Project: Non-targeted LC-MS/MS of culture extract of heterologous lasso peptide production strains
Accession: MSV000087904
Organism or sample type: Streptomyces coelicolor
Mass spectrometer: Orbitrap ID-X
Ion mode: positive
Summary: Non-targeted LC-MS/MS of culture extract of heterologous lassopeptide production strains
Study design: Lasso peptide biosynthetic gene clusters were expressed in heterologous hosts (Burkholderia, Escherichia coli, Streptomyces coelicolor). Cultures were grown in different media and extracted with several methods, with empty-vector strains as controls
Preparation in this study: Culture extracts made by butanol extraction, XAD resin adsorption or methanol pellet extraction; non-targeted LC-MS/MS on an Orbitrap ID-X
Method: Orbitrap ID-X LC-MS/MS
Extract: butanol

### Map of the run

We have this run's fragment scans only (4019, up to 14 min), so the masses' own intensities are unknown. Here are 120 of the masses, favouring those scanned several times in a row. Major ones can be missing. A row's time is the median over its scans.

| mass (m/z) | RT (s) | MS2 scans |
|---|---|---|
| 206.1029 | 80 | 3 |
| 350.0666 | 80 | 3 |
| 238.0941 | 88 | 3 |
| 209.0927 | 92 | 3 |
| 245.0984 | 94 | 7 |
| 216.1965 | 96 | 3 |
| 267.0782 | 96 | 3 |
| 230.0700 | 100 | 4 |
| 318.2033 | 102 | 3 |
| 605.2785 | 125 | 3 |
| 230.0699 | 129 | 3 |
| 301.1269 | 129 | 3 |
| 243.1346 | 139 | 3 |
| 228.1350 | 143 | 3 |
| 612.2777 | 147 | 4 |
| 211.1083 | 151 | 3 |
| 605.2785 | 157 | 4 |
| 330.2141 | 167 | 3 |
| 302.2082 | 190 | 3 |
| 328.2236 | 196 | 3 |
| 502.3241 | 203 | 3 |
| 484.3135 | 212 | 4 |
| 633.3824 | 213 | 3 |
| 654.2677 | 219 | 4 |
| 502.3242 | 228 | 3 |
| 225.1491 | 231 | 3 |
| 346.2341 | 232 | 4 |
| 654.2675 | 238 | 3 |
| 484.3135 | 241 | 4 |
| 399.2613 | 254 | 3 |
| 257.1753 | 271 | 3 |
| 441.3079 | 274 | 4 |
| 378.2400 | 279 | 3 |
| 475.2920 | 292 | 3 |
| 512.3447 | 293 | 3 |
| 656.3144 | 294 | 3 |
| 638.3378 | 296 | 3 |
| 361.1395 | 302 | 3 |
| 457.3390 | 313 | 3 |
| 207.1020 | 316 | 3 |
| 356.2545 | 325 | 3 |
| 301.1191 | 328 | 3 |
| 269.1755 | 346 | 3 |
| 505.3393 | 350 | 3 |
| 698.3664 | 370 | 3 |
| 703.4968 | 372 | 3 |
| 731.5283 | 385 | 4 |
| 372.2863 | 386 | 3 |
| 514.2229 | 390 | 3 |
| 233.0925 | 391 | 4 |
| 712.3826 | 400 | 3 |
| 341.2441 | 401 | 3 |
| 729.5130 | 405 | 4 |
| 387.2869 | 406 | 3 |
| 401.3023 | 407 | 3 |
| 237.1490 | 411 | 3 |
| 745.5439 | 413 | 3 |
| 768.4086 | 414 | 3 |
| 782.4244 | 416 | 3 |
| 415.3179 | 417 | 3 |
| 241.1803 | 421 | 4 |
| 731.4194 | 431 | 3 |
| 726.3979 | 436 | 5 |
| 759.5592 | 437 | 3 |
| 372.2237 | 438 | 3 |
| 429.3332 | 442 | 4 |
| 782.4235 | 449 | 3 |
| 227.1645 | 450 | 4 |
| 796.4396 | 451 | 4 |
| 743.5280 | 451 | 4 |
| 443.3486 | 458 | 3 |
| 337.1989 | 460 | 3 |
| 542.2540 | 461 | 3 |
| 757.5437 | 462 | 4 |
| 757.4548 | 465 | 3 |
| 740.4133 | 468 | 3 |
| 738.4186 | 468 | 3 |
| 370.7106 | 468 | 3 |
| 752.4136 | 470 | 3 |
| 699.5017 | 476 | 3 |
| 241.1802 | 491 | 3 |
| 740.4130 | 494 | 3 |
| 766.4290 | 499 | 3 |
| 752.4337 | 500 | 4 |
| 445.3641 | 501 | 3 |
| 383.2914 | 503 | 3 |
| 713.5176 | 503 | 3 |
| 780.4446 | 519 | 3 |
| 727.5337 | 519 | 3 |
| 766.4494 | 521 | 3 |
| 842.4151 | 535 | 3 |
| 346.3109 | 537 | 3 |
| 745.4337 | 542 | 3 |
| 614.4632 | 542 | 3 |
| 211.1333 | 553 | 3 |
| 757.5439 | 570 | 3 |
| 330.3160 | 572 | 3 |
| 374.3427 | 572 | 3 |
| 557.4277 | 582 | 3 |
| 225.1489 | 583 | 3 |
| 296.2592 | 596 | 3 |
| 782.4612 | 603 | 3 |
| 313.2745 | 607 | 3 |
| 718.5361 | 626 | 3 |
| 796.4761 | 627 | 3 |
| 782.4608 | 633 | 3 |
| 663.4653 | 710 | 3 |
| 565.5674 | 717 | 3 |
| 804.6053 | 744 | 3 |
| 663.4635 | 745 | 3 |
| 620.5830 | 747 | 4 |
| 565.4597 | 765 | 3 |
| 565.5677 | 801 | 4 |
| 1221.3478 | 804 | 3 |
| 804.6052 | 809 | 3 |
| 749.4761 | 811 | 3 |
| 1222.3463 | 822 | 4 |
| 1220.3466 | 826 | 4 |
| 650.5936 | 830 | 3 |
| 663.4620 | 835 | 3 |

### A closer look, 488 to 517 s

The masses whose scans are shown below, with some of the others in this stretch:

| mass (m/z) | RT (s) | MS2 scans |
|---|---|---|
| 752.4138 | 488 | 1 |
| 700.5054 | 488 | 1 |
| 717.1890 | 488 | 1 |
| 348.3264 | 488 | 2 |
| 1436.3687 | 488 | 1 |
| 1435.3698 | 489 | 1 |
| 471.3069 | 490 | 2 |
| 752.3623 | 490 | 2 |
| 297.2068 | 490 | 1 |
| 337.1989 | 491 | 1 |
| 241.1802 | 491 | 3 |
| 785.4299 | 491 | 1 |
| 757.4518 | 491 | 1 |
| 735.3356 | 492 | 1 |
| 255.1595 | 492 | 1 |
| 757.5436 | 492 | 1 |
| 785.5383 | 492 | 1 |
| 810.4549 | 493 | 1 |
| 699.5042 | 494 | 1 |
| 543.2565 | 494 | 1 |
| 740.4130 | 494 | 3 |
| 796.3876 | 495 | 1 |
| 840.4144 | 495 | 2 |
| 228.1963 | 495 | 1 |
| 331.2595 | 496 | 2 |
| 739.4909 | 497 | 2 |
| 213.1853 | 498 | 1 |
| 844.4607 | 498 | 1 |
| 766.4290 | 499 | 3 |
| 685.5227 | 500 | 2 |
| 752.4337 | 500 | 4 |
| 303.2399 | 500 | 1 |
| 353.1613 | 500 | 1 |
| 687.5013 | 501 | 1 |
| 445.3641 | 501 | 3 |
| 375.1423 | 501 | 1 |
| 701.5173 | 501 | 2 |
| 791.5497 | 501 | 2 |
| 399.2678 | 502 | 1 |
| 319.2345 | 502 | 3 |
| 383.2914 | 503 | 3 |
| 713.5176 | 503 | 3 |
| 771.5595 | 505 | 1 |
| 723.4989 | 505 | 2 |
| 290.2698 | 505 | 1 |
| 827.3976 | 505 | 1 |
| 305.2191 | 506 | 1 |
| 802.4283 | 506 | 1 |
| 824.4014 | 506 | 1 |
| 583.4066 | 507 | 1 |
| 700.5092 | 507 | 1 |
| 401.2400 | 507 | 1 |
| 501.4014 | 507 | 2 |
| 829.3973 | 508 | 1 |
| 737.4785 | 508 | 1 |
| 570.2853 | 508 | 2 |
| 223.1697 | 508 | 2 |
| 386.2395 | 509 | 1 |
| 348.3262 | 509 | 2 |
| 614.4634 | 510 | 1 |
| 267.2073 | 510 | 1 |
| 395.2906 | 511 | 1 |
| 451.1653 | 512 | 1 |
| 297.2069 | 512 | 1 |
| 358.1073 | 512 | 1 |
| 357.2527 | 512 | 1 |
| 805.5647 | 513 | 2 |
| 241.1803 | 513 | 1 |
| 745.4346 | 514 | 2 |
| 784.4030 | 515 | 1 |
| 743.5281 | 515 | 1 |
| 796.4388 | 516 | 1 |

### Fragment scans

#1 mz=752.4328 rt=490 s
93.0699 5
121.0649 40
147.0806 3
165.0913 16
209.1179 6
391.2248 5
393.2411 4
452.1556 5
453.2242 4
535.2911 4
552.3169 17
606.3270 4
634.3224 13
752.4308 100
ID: Small ions: 121.0649 C8H9O+, 93.0699 C7H9+. No formula scored well. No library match.

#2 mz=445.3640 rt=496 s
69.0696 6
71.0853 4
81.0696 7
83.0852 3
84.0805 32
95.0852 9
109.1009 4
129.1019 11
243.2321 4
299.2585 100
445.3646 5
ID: Ion formula probably C24H49N2O5+. (p = 0.81).
Peak formulas, by exact mass:
  445.3646 = precursor
  299.2585 = C18H35O3+
  243.2321 = C15H31O2+
  129.1019 = C6H13N2O+
  109.1009 = C8H13+
  95.0852 = C7H11+
  84.0805 = C5H10N+
  81.0696 = C6H9+
  69.0696 = C5H9+

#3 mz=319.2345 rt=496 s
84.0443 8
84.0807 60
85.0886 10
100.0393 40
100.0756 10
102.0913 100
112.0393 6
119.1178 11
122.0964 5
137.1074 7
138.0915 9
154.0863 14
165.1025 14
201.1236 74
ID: Likely formula C14H30N4O4 ([M+H]+, ion C14H31N4O4+). (p = 0.92).
Peak formulas, by exact mass:
  201.1236 = C9H17N2O3+
  165.1025 = C9H13N2O+
  154.0863 = C8H12NO2+
  138.0915 = C8H12NO+
  137.1074 = C8H13N2+
  122.0964 = C8H12N+
  119.1178 = C5H15N2O+
  112.0393 = C5H6NO2+
  102.0913 = C5H12NO+
  100.0756 = C5H10NO+
  100.0393 = C4H6NO2+
  84.0807 = C5H10N+
  84.0443 = C4H6NO+
Possible structures for C14H30N4O4 [M+H]+ (probability):
  NCCCCCN(O)C(=O)CCC(=O)NCCCCCNO (in silico) 0.17
  NCCCCCN(O)C(=O)CCC(=O)N(O)CCCCCN (in silico) 0.04
  other 0.79

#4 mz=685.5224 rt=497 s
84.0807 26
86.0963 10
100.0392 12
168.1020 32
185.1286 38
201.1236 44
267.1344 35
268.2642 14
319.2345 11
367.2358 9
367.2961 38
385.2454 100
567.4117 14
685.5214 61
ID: Small ions: 100.0392 C4H6NO2+, 86.0963 C5H12N+, 84.0807 C5H10N+. Possible markers: 84.0807 (lysine or pipecolate immonium). No formula scored well. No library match.

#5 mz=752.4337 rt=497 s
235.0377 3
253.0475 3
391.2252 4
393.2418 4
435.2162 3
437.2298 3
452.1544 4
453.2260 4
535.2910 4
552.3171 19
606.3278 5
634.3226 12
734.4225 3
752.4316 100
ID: Precursor loses H2O to 734.4225. No formula scored well. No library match.

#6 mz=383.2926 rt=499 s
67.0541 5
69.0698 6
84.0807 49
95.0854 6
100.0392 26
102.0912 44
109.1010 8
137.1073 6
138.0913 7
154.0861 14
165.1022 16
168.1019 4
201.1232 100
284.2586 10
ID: Likely formula C21H38N2O4 ([M+H]+, ion C21H39N2O4+). (p = 0.85).
Peak formulas, by exact mass:
  284.2586 = C17H34NO2+
  201.1232 = C9H17N2O3+
  168.1019 = C9H14NO2+
  165.1022 = C9H13N2O+
  154.0861 = C8H12NO2+
  138.0913 = C8H12NO+
  137.1073 = C8H13N2+
  109.1010 = C8H13+
  102.0912 = C5H12NO+
  100.0392 = C4H6NO2+
  95.0854 = C7H11+
  84.0807 = C5H10N+
  69.0698 = C5H9+
  67.0541 = C5H7+

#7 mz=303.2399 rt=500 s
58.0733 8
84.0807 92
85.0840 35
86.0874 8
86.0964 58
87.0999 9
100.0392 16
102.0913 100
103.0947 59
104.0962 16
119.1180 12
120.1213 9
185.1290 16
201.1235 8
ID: Small ions: 119.1180 C5H15N2O+, 102.0913 C5H12NO+, 100.0392 C4H6NO2+, 86.0964 C5H12N+, 84.0807 C5H10N+. Possible markers: 86.0964 (leucine or isoleucine immonium), 84.0807 (lysine or pipecolate immonium). No formula scored well. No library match.

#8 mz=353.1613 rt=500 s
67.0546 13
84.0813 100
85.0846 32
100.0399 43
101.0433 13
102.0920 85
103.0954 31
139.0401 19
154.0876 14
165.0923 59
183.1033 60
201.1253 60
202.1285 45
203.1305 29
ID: Small ions: 102.0920 C5H12NO+, 100.0399 C4H6NO2+, 84.0813 C5H10N+, 67.0546 C5H7+. Possible markers: 84.0813 (lysine or pipecolate immonium). No formula scored well. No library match.

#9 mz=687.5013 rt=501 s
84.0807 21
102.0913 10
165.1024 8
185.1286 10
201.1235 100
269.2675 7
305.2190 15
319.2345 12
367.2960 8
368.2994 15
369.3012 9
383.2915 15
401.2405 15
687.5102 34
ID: Small ions: 165.1024 C9H13N2O+, 102.0913 C5H12NO+, 84.0807 C5H10N+. Possible markers: 84.0807 (lysine or pipecolate immonium). No formula scored well. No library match.

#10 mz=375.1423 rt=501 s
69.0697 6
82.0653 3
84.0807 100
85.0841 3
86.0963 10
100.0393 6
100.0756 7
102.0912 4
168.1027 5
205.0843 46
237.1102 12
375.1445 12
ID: Small ions: 100.0756 C5H10NO+, 100.0393 C4H6NO2+, 86.0963 C5H12N+, 84.0807 C5H10N+, 69.0697 C5H9+. Possible markers: 84.0807 (lysine or pipecolate immonium). No formula scored well. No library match.

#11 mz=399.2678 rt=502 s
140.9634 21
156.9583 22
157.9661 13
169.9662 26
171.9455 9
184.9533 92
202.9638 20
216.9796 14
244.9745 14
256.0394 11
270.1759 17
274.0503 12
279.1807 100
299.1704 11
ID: No formula scored well. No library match.

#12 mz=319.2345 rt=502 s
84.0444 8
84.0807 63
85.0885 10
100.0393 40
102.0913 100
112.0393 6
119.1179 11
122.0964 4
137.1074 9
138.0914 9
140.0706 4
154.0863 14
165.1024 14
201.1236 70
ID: Likely formula C14H30N4O4 ([M+H]+, ion C14H31N4O4+). (p = 0.93).
Peak formulas, by exact mass:
  201.1236 = C9H17N2O3+
  165.1024 = C9H13N2O+
  154.0863 = C8H12NO2+
  140.0706 = C7H10NO2+
  138.0914 = C8H12NO+
  137.1074 = C8H13N2+
  122.0964 = C8H12N+
  119.1179 = C5H15N2O+
  112.0393 = C5H6NO2+
  102.0913 = C5H12NO+
  100.0393 = C4H6NO2+
  84.0807 = C5H10N+
  84.0444 = C4H6NO+
Possible structures for C14H30N4O4 [M+H]+ (probability):
  NCCCCCN(O)C(=O)CCC(=O)NCCCCCNO (in silico) 0.17
  NCCCCCN(O)C(=O)CCC(=O)N(O)CCCCCN (in silico) 0.04
  other 0.79

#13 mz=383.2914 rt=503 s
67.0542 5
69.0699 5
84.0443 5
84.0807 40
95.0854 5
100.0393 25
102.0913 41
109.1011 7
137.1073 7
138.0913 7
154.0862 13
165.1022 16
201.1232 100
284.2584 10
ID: Likely formula C21H38N2O4 ([M+H]+, ion C21H39N2O4+). (p = 0.85).
Peak formulas, by exact mass:
  284.2584 = C17H34NO2+
  201.1232 = C9H17N2O3+
  165.1022 = C9H13N2O+
  154.0862 = C8H12NO2+
  138.0913 = C8H12NO+
  137.1073 = C8H13N2+
  109.1011 = C8H13+
  102.0913 = C5H12NO+
  100.0393 = C4H6NO2+
  95.0854 = C7H11+
  84.0807 = C5H10N+
  84.0443 = C4H6NO+
  69.0699 = C5H9+
  67.0542 = C5H7+

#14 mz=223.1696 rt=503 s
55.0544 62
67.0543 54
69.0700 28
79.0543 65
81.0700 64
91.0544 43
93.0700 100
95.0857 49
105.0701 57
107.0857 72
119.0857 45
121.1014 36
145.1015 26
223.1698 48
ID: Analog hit: b-Caryophyllene oxide | C=C1CCC2OC2(C)CCC2C1CC2(C)C | [M+H]+ | delta +1.9793 | +O -CH2. That gives C14H22O2 ([M+H]+). The formula is firmer than the structure.
Peak formulas, by exact mass:
  223.1698 = precursor
  145.1015 = C11H13+
  121.1014 = C9H13+
  119.0857 = C9H11+
  107.0857 = C8H11+
  105.0701 = C8H9+
  95.0857 = C7H11+
  93.0700 = C7H9+
  91.0544 = C7H7+
  81.0700 = C6H9+
  79.0543 = C6H7+
  69.0700 = C5H9+
  67.0543 = C5H7+
  55.0544 = C4H7+

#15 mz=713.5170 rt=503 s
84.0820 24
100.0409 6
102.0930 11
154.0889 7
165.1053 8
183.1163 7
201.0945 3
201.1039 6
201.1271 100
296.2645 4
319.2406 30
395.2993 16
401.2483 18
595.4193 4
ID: Ion formula probably C36H69N6O8+. (p = 0.58).
Peak formulas, by exact mass:
  201.1271 = C14H17O+
  183.1163 = C14H15+

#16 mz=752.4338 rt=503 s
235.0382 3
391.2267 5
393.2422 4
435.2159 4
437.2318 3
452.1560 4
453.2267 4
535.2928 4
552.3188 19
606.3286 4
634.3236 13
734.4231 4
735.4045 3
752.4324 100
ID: Precursor loses NH3 to 735.4045, H2O to 734.4231. No formula scored well. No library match.

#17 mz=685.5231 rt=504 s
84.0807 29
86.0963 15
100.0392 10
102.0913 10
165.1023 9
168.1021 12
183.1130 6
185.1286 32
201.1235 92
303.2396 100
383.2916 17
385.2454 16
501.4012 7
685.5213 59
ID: Small ions: 165.1023 C9H13N2O+, 102.0913 C5H12NO+, 100.0392 C4H6NO2+, 86.0963 C5H12N+, 84.0807 C5H10N+. Possible markers: 86.0963 (leucine or isoleucine immonium), 84.0807 (lysine or pipecolate immonium). Candidate ion formulas, none certain: C35H69N6O7+ 0.19. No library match.

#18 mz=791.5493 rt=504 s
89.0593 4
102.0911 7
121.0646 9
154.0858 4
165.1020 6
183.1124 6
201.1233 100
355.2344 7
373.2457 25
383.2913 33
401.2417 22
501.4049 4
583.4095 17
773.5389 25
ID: Precursor loses H2O to 773.5389. Small ions: 121.0646 C8H9O+. No formula scored well. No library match.

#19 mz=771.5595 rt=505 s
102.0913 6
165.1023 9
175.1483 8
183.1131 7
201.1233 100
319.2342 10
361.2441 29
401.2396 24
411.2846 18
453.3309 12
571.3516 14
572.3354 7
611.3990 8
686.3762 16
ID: Ion formula probably C39H75N6O9+. (p = 0.60).
Peak formulas, by exact mass:
  411.2846 = C22H39N2O5+
  401.2396 = C18H33N4O6+
  361.2441 = C16H33N4O5+
  319.2342 = C14H31N4O4+
  201.1233 = C9H17N2O3+
  183.1131 = C9H15N2O2+
  175.1483 = C13H19+
  165.1023 = C9H13N2O+
  102.0913 = C5H12NO+

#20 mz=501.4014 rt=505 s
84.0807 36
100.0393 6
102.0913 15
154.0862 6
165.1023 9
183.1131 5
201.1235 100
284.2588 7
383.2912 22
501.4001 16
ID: Candidate ion formulas, none certain: C26H53N4O5+ 0.68. If right, neutral C26H52N4O5, [M+H]+. If C26H53N4O5+: assigned ions: 383.2912 C21H39N2O4+, 284.2588 C17H34NO2+, 201.1235 C9H17N2O3+, 183.1131 C9H15N2O2+, 165.1023 C9H13N2O+, 154.0862 C8H12NO2+, 102.0913 C5H12NO+, 100.0393 C4H6NO2+, 84.0807 C5H10N+. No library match.

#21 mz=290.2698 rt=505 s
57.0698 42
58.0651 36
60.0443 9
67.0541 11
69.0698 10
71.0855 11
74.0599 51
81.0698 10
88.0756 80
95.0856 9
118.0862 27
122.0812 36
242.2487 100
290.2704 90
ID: Ion formula C16H36NO3+; adduct and structure open. (p = 0.99). Class: Organonitrogen compounds.
Peak formulas, by exact mass:
  290.2704 = precursor
  242.2487 = C15H32NO+
  122.0812 = C4H12NO3+
  118.0862 = C5H12NO2+
  95.0856 = C7H11+
  88.0756 = C4H10NO+
  81.0698 = C6H9+
  74.0599 = C3H8NO+
  71.0855 = C5H11+
  69.0698 = C5H9+
  67.0541 = C5H7+
  60.0443 = C2H6NO+
  58.0651 = C3H8N+
  57.0698 = C4H9+

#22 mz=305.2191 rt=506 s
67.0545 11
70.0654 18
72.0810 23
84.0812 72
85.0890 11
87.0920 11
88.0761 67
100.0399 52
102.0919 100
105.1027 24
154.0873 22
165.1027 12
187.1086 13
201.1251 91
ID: Likely formula C13H28N4O4 ([M+H]+, ion C13H29N4O4+). (p = 0.78).
Peak formulas, by exact mass:
  187.1086 = C8H15N2O3+
  165.1027 = C9H13N2O+
  154.0873 = C8H12NO2+
  105.1027 = C4H13N2O+
  102.0919 = C5H12NO+
  100.0399 = C4H6NO2+
  88.0761 = C4H10NO+
  87.0920 = C4H11N2+
  84.0812 = C5H10N+
  72.0810 = C4H10N+
  70.0654 = C4H8N+
  67.0545 = C5H7+
Possible structures for C13H28N4O4 [M+H]+ (probability):
  NCCCCN(O)C(=O)CCC(=O)NCCCCCNO (in silico) 0.15
  NCCCCCN(O)C(=O)CCC(=O)NCCCCNO (in silico) 0.05
  other 0.80

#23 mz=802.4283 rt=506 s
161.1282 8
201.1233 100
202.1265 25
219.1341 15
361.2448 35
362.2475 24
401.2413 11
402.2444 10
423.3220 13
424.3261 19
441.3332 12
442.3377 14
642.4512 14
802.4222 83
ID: No formula scored well. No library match.

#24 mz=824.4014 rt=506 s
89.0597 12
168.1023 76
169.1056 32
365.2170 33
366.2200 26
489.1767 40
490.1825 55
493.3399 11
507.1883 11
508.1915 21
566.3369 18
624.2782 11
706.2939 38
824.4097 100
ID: Small ions: 168.1023 C9H14NO2+, 89.0597 C4H9O2+. Possible markers: 89.0597 (polyethylene glycol unit). No formula scored well. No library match.

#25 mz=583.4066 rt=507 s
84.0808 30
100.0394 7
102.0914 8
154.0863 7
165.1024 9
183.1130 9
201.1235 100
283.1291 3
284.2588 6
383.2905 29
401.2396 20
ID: [M+H]+ of C30H54N4O7; a weak lead is Bisu-14, O=C1CCCCCCCCCCCCC(=O)N(O)CCCCCNC(=O)CCC(=O)N(O)CCCCCNC(=O)C1 or something close to it. (p = 0.68).
Peak formulas, by exact mass:
  401.2396 = C18H33N4O6+
  383.2905 = C21H39N2O4+
  284.2588 = C17H34NO2+
  201.1235 = C9H17N2O3+
  183.1130 = C9H15N2O2+
  165.1024 = C9H13N2O+
  154.0863 = C8H12NO2+
  102.0914 = C5H12NO+
  100.0394 = C4H6NO2+
  84.0808 = C5H10N+

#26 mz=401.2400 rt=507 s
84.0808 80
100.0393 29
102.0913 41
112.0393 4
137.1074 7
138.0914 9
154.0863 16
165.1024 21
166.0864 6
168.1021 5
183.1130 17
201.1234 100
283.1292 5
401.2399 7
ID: C18H32N4O6, [M+H]+: Bisucaberin or an isomer (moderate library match). O=C1CCC(=O)N(O)CCCCCNC(=O)CCC(=O)N(O)CCCCCN1.
Peak formulas, by exact mass:
  401.2399 = precursor
  283.1292 = C13H19N2O5+
  201.1234 = C9H17N2O3+
  183.1130 = C9H15N2O2+
  168.1021 = C9H14NO2+
  166.0864 = C9H12NO2+
  165.1024 = C9H13N2O+
  154.0863 = C8H12NO2+
  138.0914 = C8H12NO+
  137.1074 = C8H13N2+
  112.0393 = C5H6NO2+
  102.0913 = C5H12NO+
  100.0393 = C4H6NO2+
  84.0808 = C5H10N+

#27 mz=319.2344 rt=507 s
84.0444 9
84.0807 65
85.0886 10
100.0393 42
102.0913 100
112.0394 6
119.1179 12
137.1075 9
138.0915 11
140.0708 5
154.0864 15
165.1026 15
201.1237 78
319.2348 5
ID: Likely formula C14H30N4O4 ([M+H]+, ion C14H31N4O4+). (p = 0.93).
Peak formulas, by exact mass:
  319.2348 = precursor
  201.1237 = C9H17N2O3+
  165.1026 = C9H13N2O+
  154.0864 = C8H12NO2+
  140.0708 = C7H10NO2+
  138.0915 = C8H12NO+
  137.1075 = C8H13N2+
  119.1179 = C5H15N2O+
  112.0394 = C5H6NO2+
  102.0913 = C5H12NO+
  100.0393 = C4H6NO2+
  84.0807 = C5H10N+
  84.0444 = C4H6NO+
Possible structures for C14H30N4O4 [M+H]+ (probability):
  NCCCCCN(O)C(=O)CCC(=O)NCCCCCNO (in silico) 0.17
  NCCCCCN(O)C(=O)CCC(=O)N(O)CCCCCN (in silico) 0.04
  other 0.79

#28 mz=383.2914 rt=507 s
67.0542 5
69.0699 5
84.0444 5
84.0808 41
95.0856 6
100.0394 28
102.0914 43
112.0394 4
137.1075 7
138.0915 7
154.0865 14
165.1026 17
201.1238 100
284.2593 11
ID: Likely formula C21H38N2O4 ([M+H]+, ion C21H39N2O4+). (p = 0.85).
Peak formulas, by exact mass:
  284.2593 = C17H34NO2+
  201.1238 = C9H17N2O3+
  165.1026 = C9H13N2O+
  154.0865 = C8H12NO2+
  138.0915 = C8H12NO+
  137.1075 = C8H13N2+
  112.0394 = C5H6NO2+
  102.0914 = C5H12NO+
  100.0394 = C4H6NO2+
  95.0856 = C7H11+
  84.0808 = C5H10N+
  84.0444 = C4H6NO+
  69.0699 = C5H9+
  67.0542 = C5H7+

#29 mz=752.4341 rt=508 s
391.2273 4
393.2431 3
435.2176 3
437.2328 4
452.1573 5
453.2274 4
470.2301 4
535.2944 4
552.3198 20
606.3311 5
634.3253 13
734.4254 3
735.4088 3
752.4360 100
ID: Precursor loses NH3 to 735.4088. No formula scored well. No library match.

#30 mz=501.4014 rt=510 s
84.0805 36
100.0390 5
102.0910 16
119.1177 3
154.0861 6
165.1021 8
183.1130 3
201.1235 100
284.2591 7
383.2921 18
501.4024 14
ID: Candidate ion formulas, none certain: C26H53N4O5+ 0.65. If right, neutral C26H52N4O5, [M+H]+. If C26H53N4O5+: assigned product ions: 383.2921 C21H39N2O4+, 284.2591 C17H34NO2+, 201.1235 C9H17N2O3+, 165.1021 C9H13N2O+, 154.0861 C8H12NO2+, 102.0910 C5H12NO+, 100.0390 C4H6NO2+, 84.0805 C5H10N+. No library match.

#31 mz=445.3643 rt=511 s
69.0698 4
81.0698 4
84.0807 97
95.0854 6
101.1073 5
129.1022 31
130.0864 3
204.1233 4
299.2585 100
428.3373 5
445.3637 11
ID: Ion formula probably C24H49N2O5+. (p = 0.81).
Peak formulas, by exact mass:
  445.3637 = precursor
  428.3373 = C24H46NO5+
  299.2585 = C18H35O3+
  204.1233 = C9H18NO4+
  129.1022 = C6H13N2O+
  101.1073 = C5H13N2+
  95.0854 = C7H11+
  84.0807 = C5H10N+
  81.0698 = C6H9+
  69.0698 = C5H9+

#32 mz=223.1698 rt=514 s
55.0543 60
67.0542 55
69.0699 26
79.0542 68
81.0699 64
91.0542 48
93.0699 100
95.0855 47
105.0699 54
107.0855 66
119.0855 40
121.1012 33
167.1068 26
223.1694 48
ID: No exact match. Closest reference: b-Caryophyllene oxide, C=C1CCC2OC2(C)CCC2C1CC2(C)C ([M+H]+ 221.1900), shifted by +1.9793 (+O -CH2). Formula C14H22O2, [M+H]+. Treat the relationship as a lead only.
Peak formulas, by exact mass:
  223.1694 = precursor
  167.1068 = C10H15O2+
  121.1012 = C9H13+
  119.0855 = C9H11+
  107.0855 = C8H11+
  105.0699 = C8H9+
  95.0855 = C7H11+
  93.0699 = C7H9+
  91.0542 = C7H7+
  81.0699 = C6H9+
  79.0542 = C6H7+
  69.0699 = C5H9+
  67.0542 = C5H7+
  55.0543 = C4H7+

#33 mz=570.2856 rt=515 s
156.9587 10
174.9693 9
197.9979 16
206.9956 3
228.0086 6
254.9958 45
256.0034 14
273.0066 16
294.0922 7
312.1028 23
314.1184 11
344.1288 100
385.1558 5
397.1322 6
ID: Candidate ion formulas, none certain: C27H44N3O8S+ 0.23. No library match.

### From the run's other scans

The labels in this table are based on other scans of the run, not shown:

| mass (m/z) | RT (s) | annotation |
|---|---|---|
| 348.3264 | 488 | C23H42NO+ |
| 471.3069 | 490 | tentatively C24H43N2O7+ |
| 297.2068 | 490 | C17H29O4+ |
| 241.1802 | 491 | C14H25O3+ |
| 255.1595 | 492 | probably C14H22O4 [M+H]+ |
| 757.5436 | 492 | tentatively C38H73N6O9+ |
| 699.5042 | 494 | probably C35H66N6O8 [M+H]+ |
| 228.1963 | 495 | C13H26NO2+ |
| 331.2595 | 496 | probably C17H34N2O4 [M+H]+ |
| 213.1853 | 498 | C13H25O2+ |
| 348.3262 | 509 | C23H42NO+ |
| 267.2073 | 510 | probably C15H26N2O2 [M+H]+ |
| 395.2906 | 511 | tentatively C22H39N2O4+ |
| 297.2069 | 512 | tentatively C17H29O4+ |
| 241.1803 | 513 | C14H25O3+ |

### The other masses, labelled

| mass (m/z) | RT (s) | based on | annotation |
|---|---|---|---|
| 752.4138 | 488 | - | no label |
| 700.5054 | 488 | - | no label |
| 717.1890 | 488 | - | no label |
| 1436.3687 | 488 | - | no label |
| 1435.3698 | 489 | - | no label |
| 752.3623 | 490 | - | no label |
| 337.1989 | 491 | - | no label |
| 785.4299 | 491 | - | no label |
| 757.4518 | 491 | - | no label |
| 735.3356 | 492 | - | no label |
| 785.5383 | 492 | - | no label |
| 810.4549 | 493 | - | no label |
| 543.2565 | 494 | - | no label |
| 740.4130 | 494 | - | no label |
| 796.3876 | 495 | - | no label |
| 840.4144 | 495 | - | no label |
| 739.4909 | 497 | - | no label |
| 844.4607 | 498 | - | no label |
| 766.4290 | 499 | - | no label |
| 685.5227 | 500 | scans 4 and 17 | no label |
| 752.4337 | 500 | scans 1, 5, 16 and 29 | no label |
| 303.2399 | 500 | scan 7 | no label |
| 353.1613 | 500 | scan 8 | no label |
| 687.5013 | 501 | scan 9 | no label |
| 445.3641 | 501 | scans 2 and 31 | tentatively C24H49N2O5+ |
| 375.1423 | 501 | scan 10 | no label |
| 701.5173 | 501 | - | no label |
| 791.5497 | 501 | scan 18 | no label |
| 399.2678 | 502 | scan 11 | no label |
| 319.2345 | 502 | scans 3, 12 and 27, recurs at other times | probably C14H30N4O4 [M+H]+ (perhaps background, or a peak's tail) |
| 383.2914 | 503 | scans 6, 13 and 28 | probably C21H38N2O4 [M+H]+ |
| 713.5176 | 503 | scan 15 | tentatively C36H69N6O8+ |
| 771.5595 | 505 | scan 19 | tentatively C39H75N6O9+ |
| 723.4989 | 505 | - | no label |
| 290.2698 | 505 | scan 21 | C16H36NO3+ |
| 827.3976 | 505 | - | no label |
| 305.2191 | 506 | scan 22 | probably C13H28N4O4 [M+H]+ |
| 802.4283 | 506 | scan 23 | no label |
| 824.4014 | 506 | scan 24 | no label |
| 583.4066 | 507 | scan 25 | tentatively Bisu-14 or an isomer, C30H54N4O7 [M+H]+ |
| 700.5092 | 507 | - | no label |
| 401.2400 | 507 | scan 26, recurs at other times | tentatively Bisucaberin or an isomer, C18H32N4O6 [M+H]+ (perhaps background, or a peak's tail) |
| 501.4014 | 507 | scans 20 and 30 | no label |
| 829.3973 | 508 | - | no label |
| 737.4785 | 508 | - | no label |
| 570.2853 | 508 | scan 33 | no label |
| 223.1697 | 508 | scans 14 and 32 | probably C14H22O2 [M+H]+ |
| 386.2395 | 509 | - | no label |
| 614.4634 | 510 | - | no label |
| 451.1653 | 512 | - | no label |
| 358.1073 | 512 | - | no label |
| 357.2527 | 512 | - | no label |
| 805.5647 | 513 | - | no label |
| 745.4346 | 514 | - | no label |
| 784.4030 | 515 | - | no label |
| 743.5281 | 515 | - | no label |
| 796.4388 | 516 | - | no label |